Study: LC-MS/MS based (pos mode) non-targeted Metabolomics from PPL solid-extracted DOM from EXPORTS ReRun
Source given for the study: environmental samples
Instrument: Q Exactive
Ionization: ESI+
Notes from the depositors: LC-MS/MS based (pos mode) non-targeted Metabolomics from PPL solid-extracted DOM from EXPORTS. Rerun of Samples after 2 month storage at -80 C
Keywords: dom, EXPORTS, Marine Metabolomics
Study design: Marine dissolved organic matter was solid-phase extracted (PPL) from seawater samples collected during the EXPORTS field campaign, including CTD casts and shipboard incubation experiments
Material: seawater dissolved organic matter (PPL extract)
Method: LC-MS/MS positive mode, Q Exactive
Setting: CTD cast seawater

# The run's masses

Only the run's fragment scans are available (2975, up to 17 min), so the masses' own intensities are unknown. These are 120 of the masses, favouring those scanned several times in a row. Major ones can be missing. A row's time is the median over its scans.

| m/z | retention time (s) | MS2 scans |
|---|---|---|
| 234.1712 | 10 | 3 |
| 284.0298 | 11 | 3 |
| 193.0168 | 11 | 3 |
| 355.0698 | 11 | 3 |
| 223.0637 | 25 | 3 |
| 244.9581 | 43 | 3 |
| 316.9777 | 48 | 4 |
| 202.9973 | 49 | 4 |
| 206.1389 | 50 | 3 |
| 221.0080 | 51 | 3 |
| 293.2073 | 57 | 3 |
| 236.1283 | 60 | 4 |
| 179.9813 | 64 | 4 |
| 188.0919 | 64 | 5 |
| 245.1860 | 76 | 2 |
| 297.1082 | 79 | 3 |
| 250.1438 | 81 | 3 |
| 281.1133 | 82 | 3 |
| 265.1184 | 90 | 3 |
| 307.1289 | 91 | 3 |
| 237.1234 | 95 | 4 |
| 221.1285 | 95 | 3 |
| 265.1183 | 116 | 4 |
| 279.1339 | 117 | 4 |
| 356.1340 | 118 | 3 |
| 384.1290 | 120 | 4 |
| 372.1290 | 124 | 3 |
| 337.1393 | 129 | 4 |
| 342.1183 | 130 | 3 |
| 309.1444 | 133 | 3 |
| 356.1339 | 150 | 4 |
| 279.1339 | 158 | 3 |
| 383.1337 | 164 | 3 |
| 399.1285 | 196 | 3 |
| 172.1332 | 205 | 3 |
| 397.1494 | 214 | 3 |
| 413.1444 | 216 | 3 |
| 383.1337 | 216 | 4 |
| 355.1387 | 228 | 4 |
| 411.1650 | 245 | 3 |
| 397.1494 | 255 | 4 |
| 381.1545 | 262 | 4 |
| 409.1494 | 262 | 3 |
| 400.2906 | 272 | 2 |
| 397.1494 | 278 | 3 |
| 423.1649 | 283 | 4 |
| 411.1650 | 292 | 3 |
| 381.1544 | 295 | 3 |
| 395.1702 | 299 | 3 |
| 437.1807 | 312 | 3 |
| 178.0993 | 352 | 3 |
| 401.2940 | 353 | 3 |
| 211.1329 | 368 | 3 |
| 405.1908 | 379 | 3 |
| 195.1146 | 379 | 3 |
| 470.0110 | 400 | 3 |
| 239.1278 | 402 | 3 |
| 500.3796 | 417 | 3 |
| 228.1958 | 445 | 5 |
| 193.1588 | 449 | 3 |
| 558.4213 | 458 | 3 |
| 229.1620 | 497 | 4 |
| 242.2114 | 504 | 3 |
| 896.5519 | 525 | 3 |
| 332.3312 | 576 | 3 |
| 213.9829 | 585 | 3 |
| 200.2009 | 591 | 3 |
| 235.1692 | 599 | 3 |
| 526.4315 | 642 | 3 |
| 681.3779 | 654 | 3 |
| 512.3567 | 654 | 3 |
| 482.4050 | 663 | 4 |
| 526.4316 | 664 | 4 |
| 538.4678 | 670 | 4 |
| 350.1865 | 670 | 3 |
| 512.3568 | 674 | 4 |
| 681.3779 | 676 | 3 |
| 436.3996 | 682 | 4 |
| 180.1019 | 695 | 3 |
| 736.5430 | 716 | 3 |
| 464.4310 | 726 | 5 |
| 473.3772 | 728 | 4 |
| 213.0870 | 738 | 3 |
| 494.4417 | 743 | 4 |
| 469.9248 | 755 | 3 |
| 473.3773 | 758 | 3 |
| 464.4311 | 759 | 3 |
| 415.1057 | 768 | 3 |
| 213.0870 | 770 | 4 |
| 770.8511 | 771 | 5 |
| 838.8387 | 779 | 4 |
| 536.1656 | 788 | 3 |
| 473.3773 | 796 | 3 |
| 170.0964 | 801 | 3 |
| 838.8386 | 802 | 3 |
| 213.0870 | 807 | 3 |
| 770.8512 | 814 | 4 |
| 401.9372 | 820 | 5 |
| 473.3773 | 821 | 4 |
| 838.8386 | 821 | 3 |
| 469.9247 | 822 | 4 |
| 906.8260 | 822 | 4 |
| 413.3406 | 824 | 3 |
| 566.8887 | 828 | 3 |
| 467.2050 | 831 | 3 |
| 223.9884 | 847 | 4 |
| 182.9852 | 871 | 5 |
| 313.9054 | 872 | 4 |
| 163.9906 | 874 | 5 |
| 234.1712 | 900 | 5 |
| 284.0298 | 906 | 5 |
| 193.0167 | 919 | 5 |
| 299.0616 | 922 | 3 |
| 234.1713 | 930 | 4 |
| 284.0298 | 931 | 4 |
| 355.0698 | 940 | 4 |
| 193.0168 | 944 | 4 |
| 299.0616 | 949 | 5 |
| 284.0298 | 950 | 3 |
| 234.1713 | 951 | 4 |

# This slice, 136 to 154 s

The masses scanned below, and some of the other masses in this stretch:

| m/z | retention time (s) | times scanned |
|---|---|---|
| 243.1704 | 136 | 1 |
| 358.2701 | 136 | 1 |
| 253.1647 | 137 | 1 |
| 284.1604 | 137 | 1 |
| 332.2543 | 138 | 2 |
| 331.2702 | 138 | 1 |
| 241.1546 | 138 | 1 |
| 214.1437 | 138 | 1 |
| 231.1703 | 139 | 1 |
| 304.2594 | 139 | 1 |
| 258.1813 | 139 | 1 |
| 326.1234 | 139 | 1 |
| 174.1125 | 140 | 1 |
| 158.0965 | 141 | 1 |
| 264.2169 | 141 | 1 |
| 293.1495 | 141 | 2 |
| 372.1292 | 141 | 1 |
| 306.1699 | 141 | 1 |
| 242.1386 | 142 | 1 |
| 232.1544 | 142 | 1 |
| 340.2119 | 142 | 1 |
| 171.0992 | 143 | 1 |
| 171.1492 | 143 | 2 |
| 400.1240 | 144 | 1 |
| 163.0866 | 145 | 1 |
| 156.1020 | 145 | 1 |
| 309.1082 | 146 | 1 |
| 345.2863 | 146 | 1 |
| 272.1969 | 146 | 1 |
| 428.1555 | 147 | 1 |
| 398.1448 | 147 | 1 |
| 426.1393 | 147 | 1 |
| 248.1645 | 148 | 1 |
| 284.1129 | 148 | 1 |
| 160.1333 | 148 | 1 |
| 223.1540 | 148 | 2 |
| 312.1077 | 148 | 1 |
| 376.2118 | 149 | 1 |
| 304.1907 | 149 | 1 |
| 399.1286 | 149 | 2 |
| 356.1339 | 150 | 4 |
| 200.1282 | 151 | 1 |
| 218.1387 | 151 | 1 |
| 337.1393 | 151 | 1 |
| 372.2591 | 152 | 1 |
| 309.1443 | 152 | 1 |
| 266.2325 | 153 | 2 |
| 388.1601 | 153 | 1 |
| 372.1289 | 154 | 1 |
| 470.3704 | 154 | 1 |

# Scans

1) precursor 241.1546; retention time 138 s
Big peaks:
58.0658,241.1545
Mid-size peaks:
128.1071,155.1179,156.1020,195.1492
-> Composition C12H21N2O3+; not identified further.
Peaks: 241.1545 C12H21N2O3+ (precursor); 195.1492 C11H19N2O+ (loss of CH2O2); 156.1020 C8H14NO2+ (loss of C4H7NO); 155.1179 C8H15N2O+ (loss of C4H6O2); 128.1071 C7H14NO+; 58.0658 C3H8N+

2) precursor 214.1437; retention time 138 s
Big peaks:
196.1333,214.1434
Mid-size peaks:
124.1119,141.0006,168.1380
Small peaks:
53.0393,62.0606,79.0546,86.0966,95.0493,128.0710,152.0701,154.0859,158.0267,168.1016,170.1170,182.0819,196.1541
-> Composition C11H20NO3+; not identified further.
Peaks: 214.1434 C11H20NO3+ (precursor); 196.1333 C11H18NO2+ (loss of H2O); 168.1380 C10H18NO+ (loss of CH2O2); 154.0859 C8H12NO2+ (loss of C3H8O); 152.0701 C8H10NO2+; 128.0710 C6H10NO2+ (loss of C5H10O); 124.1119 C8H14N+ (loss of C3H6O3); 95.0493 C6H7O+; 86.0966 C5H12N+; 79.0546 C6H7+; 62.0606 C2H8NO+; 53.0393 C4H5+

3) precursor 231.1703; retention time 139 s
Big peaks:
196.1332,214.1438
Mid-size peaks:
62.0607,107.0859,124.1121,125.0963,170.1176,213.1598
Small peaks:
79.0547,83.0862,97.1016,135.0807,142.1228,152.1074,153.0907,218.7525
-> Tentatively N'-(2-hydroxyethyl)nonanediamide, NC(=O)CCCCCCCC(=O)NCCO (C11H22N2O3, [M+H]+).
Structure candidates for C11H22N2O3 [M+H]+, most likely first: N'-(2-hydroxyethyl)nonanediamide, NC(=O)CCCCCCCC(=O)NCCO: 0.52; not listed: 0.48
Peaks: 214.1438 C11H20NO3+ (loss of NH3); 213.1598 C11H21N2O2+ (loss of H2O); 196.1332 C11H18NO2+ (loss of H2O + NH3); 170.1176 C9H16NO2+ (loss of C2H7NO); 153.0907 C9H13O2+; 142.1228 C8H16NO+ (loss of C3H7NO2); 135.0807 C9H11O+; 125.0963 C8H13O+; 124.1121 C8H14N+; 107.0859 C8H11+; 97.1016 C7H13+; 79.0547 C6H7+; 62.0607 C2H8NO+

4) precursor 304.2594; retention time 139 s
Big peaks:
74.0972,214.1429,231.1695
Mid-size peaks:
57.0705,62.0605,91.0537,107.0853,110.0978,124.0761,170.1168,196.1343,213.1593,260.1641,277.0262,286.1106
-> Best ion formula, uncertain: C15H34N3O3+. This ion alone may not settle the call.

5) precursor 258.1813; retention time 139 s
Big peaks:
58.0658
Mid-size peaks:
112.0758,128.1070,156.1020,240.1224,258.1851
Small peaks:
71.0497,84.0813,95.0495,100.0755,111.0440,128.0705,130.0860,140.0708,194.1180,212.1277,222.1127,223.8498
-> Best ion formula, uncertain: C12H24N3O3+.
Peaks: 258.1851 C12H24N3O3+ (precursor); 194.1180 C11H16NO2+; 156.1020 C8H14NO2+; 140.0708 C7H10NO2+; 130.0860 C6H12NO2+; 128.1070 C7H14NO+; 128.0705 C6H10NO2+; 112.0758 C6H10NO+; 111.0440 C6H7O2+; 95.0495 C6H7O+; 84.0813 C5H10N+; 71.0497 C4H7O+; 58.0658 C3H8N+

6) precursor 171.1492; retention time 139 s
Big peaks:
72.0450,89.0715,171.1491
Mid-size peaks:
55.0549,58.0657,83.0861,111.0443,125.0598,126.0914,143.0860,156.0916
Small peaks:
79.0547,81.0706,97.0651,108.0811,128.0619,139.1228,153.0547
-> Tentatively 3-Cyclohexyl-1,1-dimethylurea, CN(C)C(=O)NC1CCCCC1 (C9H18N2O, [M+H]+).
Structure candidates for C9H18N2O [M+H]+, most likely first: 3-Cyclohexyl-1,1-dimethylurea, CN(C)C(=O)NC1CCCCC1: 0.50; not listed: 0.50
Peaks: 171.1491 C9H19N2O+ (precursor); 139.1228 C8H15N2+ (loss of CH4O); 126.0914 C7H12NO+ (loss of C2H7N); 108.0811 C7H10N+; 97.0651 C6H9O+ (loss of C3H10N2); 89.0715 C3H9N2O+ (loss of C6H10); 83.0861 C6H11+ (loss of C3H8N2O); 81.0706 C6H9+ (loss of C3H10N2O); 79.0547 C6H7+; 72.0450 C3H6NO+ (loss of C6H13N); 58.0657 C3H8N+; 55.0549 C4H7+

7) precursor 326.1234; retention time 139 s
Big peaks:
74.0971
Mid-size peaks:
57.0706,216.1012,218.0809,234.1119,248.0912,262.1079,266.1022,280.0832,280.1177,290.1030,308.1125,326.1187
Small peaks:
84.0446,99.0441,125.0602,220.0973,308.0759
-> Ion C15H20NO7+, likely [M+H]+ of C15H19NO7; structure open.
Peaks: 290.1030 C15H16NO5+ (loss of 2 H2O); 280.0832 C13H14NO6+ (loss of C2H6O); 266.1022 C13H16NO5+ (loss of C2H4O2); 262.1079 C14H16NO4+ (loss of CH2O2 + H2O); 220.0973 C12H14NO3+; 218.0809 C12H12NO3+; 125.0602 C7H9O2+; 99.0441 C5H7O2+; 84.0446 C4H6NO+; 74.0971 C4H12N+; 57.0706 C4H9+

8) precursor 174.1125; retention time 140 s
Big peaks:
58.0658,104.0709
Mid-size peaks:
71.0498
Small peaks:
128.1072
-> Ion C8H16NO3+, likely [M+H]+ of C8H15NO3; structure open. Likely class: Carboxylic acids and derivatives.
Peaks: 104.0709 C4H10NO2+ (loss of C4H6O); 71.0498 C4H7O+; 58.0658 C3H8N+

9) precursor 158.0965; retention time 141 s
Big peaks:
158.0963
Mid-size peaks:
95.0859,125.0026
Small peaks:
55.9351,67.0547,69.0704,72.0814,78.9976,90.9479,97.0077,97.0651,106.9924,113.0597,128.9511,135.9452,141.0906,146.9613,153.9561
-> Small ions: 67.0547 C5H7+.

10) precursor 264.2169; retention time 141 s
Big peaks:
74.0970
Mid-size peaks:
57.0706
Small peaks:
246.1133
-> Best ion formula, uncertain: C13H30NO4+.
Peaks: 74.0970 C4H12N+; 57.0706 C4H9+

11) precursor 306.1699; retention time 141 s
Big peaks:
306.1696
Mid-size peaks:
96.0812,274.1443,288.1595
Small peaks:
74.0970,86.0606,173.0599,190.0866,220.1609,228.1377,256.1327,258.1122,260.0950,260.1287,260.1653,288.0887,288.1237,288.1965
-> Ion C17H24NO4+, likely [M+H]+ of C17H23NO4; structure open.
Peaks: 306.1696 C17H24NO4+ (precursor); 288.1595 C17H22NO3+ (loss of H2O); 274.1443 C16H20NO3+ (loss of CH4O); 260.1653 C16H22NO2+ (loss of CH2O2); 260.1287 C15H18NO3+ (loss of C2H6O); 190.0866 C11H12NO2+; 173.0599 C11H9O2+; 96.0812 C6H10N+; 86.0606 C4H8NO+; 74.0970 C4H12N+

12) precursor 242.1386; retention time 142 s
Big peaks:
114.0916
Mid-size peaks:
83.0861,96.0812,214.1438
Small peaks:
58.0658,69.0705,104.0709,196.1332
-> Composition C12H20NO4+; not identified further.
Peaks: 214.1438 C11H20NO3+ (loss of CO); 114.0916 C6H12NO+; 96.0812 C6H10N+; 83.0861 C6H11+; 69.0705 C5H9+; 58.0658 C3H8N+

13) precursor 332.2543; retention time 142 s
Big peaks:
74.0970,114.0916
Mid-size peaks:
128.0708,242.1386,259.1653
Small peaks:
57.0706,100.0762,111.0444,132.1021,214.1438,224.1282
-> Best ion formula, uncertain: C16H34N3O4+.
Peaks: 259.1653 C12H23N2O4+ (loss of C4H11N); 214.1438 C11H20NO3+; 128.0708 C6H10NO2+; 114.0916 C6H12NO+; 74.0970 C4H12N+

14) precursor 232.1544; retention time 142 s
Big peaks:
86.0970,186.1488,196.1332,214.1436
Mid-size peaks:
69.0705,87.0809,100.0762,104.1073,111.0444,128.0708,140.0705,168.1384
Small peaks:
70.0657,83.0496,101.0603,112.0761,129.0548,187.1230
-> Composition C11H22NO4+; not identified further.
Peaks: 214.1436 C11H20NO3+ (loss of H2O); 196.1332 C11H18NO2+ (loss of 2 H2O); 186.1488 C10H20NO2+ (loss of CH2O2); 168.1384 C10H18NO+ (loss of CH2O2 + H2O); 128.0708 C6H10NO2+; 112.0761 C6H10NO+; 111.0444 C6H7O2+; 104.1073 C5H14NO+; 100.0762 C5H10NO+; 87.0809 C5H11O+; 86.0970 C5H12N+; 83.0496 C5H7O+; 70.0657 C4H8N+; 69.0705 C5H9+

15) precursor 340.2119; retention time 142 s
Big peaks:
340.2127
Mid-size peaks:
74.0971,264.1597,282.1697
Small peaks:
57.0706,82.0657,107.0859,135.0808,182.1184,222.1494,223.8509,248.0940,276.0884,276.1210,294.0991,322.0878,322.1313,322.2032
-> Best ion formula, uncertain: C18H30NO5+.
Peaks: 340.2127 C18H30NO5+ (precursor); 322.2032 C18H28NO4+ (loss of H2O); 264.1597 C15H22NO3+ (loss of C3H8O2); 222.1494 C13H20NO2+; 182.1184 C10H16NO2+; 135.0808 C9H11O+; 107.0859 C8H11+; 82.0657 C5H8N+; 74.0971 C4H12N+; 57.0706 C4H9+

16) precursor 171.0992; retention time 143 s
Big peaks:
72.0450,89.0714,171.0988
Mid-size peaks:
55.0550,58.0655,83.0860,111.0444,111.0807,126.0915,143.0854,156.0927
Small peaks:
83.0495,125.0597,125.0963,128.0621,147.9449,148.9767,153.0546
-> Small ions: 126.0915 C7H12NO+, 125.0597 C7H9O2+, 111.0444 C6H7O2+.

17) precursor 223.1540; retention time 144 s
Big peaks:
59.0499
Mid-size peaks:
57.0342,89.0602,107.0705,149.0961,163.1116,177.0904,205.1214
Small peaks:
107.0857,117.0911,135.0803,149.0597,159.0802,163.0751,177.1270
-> Ion C10H23O5+, likely [M+H]+ of C10H22O5; structure open.
Peaks: 117.0911 C6H13O2+; 107.0705 C4H11O3+; 89.0602 C4H9O2+; 59.0499 C3H7O+; 57.0342 C3H5O+

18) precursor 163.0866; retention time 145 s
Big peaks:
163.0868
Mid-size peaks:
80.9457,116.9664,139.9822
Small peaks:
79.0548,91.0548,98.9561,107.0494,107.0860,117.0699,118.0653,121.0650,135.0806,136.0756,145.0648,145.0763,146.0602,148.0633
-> Best ion formula, uncertain: C9H11N2O+.

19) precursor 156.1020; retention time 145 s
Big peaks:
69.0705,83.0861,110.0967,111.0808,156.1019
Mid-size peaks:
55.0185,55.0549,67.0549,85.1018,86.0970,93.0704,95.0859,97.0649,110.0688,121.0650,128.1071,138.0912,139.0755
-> Composition C8H14NO2+; not identified further.
Peaks: 156.1019 C8H14NO2+ (precursor); 139.0755 C8H11O2+ (loss of NH3); 138.0912 C8H12NO+ (loss of H2O); 128.1071 C7H14NO+ (loss of CO); 121.0650 C8H9O+ (loss of H2O + NH3); 111.0808 C7H11O+ (loss of CH3NO); 110.0967 C7H12N+ (loss of CH2O2); 97.0649 C6H9O+ (loss of C2H5NO); 95.0859 C7H11+ (loss of CH3NO2); 93.0704 C7H9+ (loss of CH5NO2); 86.0970 C5H12N+ (loss of C3H2O2); 85.1018 C6H13+ (loss of C2HNO2); 83.0861 C6H11+ (loss of C2H3NO2); 69.0705 C5H9+ (loss of C3H5NO2); 67.0549 C5H7+ (loss of C3H7NO2); 55.0549 C4H7+; 55.0185 C3H3O+

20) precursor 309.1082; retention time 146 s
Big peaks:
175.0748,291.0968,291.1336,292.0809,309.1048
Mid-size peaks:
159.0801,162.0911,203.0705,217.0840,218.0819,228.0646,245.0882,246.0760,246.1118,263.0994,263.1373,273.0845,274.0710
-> Best ion formula, uncertain: C14H17N2O6+. This scan alone may not settle the call.

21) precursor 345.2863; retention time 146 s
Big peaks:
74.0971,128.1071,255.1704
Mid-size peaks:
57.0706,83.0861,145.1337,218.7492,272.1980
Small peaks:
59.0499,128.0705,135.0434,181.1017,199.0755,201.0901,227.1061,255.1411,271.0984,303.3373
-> Best ion formula, uncertain: C17H37N4O3+. This ion alone may not settle the call.
Peaks: 272.1980 C13H26N3O3+ (loss of C4H11N); 181.1017 C14H13+; 145.1337 C7H17N2O+; 128.1071 C7H14NO+; 128.0705 C6H10NO2+; 83.0861 C6H11+; 74.0971 C4H12N+; 59.0499 C3H7O+; 57.0706 C4H9+

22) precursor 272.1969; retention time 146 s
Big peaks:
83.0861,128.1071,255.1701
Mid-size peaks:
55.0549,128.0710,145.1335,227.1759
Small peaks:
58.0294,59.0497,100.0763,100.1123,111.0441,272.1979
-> Composition C13H26N3O3+; not identified further.
Peaks: 272.1979 C13H26N3O3+ (precursor); 227.1759 C12H23N2O2+ (loss of CH3NO); 145.1335 C7H17N2O+; 128.1071 C7H14NO+; 128.0710 C6H10NO2+; 100.1123 C6H14N+; 100.0763 C5H10NO+; 83.0861 C6H11+; 58.0294 C2H4NO+; 55.0549 C4H7+

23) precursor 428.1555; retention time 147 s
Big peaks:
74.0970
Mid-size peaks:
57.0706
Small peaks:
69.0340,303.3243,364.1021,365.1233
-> Small ions: 74.0970 C4H12N+. Formula candidates: C19H26NO10+ 0.47.

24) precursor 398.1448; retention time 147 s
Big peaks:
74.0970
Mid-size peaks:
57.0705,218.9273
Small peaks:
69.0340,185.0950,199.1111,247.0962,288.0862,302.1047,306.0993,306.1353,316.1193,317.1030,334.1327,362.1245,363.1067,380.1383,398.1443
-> Best ion formula, uncertain: C18H24NO9+. This scan alone may not settle the call.
Peaks: 398.1443 C18H24NO9+ (precursor); 362.1245 C18H20NO7+ (loss of 2 H2O); 317.1030 C17H17O6+; 316.1193 C17H18NO5+; 74.0970 C4H12N+; 69.0340 C4H5O+; 57.0705 C4H9+

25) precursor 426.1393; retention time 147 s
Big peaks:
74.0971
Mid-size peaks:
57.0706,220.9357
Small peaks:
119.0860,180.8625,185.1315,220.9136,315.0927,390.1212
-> Best ion formula, uncertain: C19H24NO10+. This ion alone may not settle the call.
Peaks: 74.0971 C4H12N+; 57.0706 C4H9+

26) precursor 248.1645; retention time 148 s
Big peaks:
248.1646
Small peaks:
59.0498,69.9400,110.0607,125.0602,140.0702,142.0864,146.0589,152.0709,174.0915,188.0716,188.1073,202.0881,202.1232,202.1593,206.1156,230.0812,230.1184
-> Composition C15H22NO2+; not identified further.
Peaks: 248.1646 C15H22NO2+ (precursor); 202.1593 C14H20N+ (loss of CH2O2); 202.1232 C13H16NO+ (loss of C2H6O); 188.1073 C12H14NO+ (loss of C3H8O); 174.0915 C11H12NO+ (loss of C4H10O); 152.0709 C8H10NO2+ (loss of C7H12); 142.0864 C7H12NO2+; 140.0702 C7H10NO2+; 125.0602 C7H9O2+; 110.0607 C6H8NO+; 59.0498 C3H7O+

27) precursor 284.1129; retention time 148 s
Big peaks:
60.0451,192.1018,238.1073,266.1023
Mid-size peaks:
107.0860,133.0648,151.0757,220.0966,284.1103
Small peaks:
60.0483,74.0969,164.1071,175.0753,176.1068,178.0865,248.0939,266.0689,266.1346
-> Ion C13H18NO6+, likely [M+H]+ of C13H17NO6; structure open.
Peaks: 266.1023 C13H16NO5+ (loss of H2O); 238.1073 C12H16NO4+ (loss of CH2O2); 220.0966 C12H14NO3+ (loss of CH2O2 + H2O); 192.1018 C11H14NO2+ (loss of C2H4O4); 178.0865 C10H12NO2+; 176.1068 C11H14NO+; 175.0753 C11H11O2+; 164.1071 C10H14NO+; 151.0757 C9H11O2+; 133.0648 C9H9O+; 107.0860 C8H11+; 74.0969 C4H12N+; 60.0451 C2H6NO+

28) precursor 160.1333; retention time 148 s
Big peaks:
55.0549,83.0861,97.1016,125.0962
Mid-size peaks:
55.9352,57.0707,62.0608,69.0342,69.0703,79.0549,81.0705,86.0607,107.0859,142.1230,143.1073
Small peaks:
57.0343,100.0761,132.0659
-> Composition C8H18NO2+; not identified further.
Peaks: 143.1073 C8H15O2+ (loss of NH3); 142.1230 C8H16NO+ (loss of H2O); 125.0962 C8H13O+ (loss of H2O + NH3); 107.0859 C8H11+ (loss of 2 H2O + NH3); 100.0761 C5H10NO+ (loss of C3H8O); 97.1016 C7H13+ (loss of CH5NO2); 86.0607 C4H8NO+ (loss of C4H10O); 83.0861 C6H11+ (loss of C2H7NO2); 81.0705 C6H9+; 79.0549 C6H7+; 69.0703 C5H9+ (loss of C3H9NO2); 69.0342 C4H5O+; 62.0608 C2H8NO+ (loss of C6H10O); 57.0707 C4H9+; 57.0343 C3H5O+; 55.0549 C4H7+

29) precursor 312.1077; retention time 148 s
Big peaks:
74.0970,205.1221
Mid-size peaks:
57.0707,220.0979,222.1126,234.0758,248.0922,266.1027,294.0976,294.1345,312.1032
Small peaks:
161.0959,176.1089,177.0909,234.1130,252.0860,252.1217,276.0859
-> Ion C14H18NO7+, likely [M+H]+ of C14H17NO7; structure open.
Structure candidates for C14H17NO7 [M+H]+, most likely first: O=C(O)CCC(NC(Cc1ccc(O)cc1)C(=O)O)C(=O)O: 0.28; Dhurrin, N#CC(OC1OC(CO)C(O)C(O)C1O)c1ccc(O)cc1: 0.06; not listed: 0.66
Peaks: 294.0976 C14H16NO6+ (loss of H2O); 266.1027 C13H16NO5+ (loss of CH2O2); 248.0922 C13H14NO4+ (loss of CH2O2 + H2O); 234.1130 C13H16NO3+ (loss of CH2O4); 234.0758 C12H12NO4+ (loss of C2H6O3); 222.1126 C12H16NO3+ (loss of C2H2O4); 220.0979 C12H14NO3+ (loss of C2H4O4); 205.1221 C13H17O2+; 177.0909 C11H13O2+; 161.0959 C11H13O+; 74.0970 C4H12N+; 57.0707 C4H9+

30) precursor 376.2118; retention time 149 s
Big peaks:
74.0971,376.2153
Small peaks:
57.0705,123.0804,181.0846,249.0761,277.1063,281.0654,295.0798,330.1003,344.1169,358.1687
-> Formula candidates: C21H30NO5+ 0.71. Assuming C21H30NO5+: fragments: 249.0761 C13H13O5+, 57.0705 C4H9+.

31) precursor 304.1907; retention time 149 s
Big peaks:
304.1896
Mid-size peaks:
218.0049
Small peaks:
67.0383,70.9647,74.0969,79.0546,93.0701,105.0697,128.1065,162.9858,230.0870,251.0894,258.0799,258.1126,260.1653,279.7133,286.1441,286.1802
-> Mass differences fit H2O to 286.1802. Small ions: 105.0697 C8H9+, 93.0701 C7H9+, 79.0546 C6H7+, 74.0969 C4H12N+.

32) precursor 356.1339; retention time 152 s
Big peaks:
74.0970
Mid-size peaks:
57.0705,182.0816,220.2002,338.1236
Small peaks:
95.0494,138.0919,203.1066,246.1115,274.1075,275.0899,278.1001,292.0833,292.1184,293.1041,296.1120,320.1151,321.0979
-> Composition C16H22NO8+; not identified further.
Peaks: 338.1236 C16H20NO7+ (loss of H2O); 321.0979 C16H17O7+ (loss of H2O + NH3); 292.1184 C15H18NO5+ (loss of CH2O2 + H2O); 292.0833 C14H14NO6+; 274.1075 C15H16NO4+; 203.1066 C13H15O2+; 182.0816 C9H12NO3+; 138.0919 C8H12NO+; 95.0494 C6H7O+; 74.0970 C4H12N+; 57.0705 C4H9+

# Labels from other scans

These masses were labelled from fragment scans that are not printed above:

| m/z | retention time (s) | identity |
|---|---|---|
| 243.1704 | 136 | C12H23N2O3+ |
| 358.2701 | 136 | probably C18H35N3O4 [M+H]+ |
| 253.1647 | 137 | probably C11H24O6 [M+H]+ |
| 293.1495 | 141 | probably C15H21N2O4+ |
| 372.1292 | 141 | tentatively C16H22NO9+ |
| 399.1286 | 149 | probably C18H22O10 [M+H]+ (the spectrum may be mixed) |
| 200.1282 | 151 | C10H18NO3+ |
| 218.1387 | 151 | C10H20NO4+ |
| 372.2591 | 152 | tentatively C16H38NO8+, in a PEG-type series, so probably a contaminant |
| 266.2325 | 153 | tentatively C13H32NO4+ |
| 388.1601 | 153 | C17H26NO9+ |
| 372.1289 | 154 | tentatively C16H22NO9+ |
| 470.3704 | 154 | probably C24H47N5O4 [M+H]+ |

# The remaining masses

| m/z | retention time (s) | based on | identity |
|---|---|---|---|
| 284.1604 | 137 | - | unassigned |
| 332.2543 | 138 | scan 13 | tentatively C16H34N3O4+ |
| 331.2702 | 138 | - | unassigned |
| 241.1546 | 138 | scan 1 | C12H21N2O3+ |
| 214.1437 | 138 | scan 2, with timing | probably [M+H-NH3]+ of the molecule that gives 231.1703 (tentatively N'-(2-hydroxyethyl)nonanediamide) |
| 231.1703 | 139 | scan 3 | tentatively N'-(2-hydroxyethyl)nonanediamide, C11H22N2O3 [M+H]+ |
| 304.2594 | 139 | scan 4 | tentatively C15H34N3O3+ |
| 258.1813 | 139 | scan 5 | tentatively C12H24N3O3+ |
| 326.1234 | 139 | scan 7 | probably C15H19NO7 [M+H]+ |
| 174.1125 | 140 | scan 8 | probably C8H15NO3 [M+H]+ |
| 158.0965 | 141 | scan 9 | unassigned |
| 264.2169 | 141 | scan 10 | tentatively C13H30NO4+ |
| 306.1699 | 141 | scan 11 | probably C17H23NO4 [M+H]+ |
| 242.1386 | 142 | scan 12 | C12H20NO4+ |
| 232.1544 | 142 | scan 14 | C11H22NO4+ |
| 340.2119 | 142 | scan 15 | tentatively C18H30NO5+ |
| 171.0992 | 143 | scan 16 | unassigned |
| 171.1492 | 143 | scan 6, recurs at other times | tentatively 3-Cyclohexyl-1,1-dimethylurea, C9H18N2O [M+H]+ (perhaps background, or a peak's tail) |
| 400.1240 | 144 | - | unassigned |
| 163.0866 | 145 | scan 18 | tentatively C9H11N2O+ |
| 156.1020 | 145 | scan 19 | C8H14NO2+ |
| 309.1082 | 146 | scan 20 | tentatively C14H17N2O6+ |
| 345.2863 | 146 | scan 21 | tentatively C17H37N4O3+ |
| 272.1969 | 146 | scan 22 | C13H26N3O3+ |
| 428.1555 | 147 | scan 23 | unassigned |
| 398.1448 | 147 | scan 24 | tentatively C18H24NO9+ |
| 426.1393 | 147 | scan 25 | tentatively C19H24NO10+ |
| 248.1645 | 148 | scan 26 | C15H22NO2+ |
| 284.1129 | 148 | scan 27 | probably C13H17NO6 [M+H]+ |
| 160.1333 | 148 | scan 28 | C8H18NO2+ |
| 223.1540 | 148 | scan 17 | probably C10H22O5 [M+H]+ |
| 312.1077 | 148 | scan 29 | probably C14H17NO7 [M+H]+ |
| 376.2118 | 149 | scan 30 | unassigned |
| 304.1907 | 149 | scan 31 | unassigned |
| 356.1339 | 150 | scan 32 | C16H22NO8+ |
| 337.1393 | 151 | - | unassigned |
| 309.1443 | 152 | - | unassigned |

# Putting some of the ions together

- At 139 s, 2 masses probably come from one molecule, tentatively N'-(2-hydroxyethyl)nonanediamide (C11H22N2O3): 231.1703 [M+H]+ and 214.1437 [M+H-NH3]+.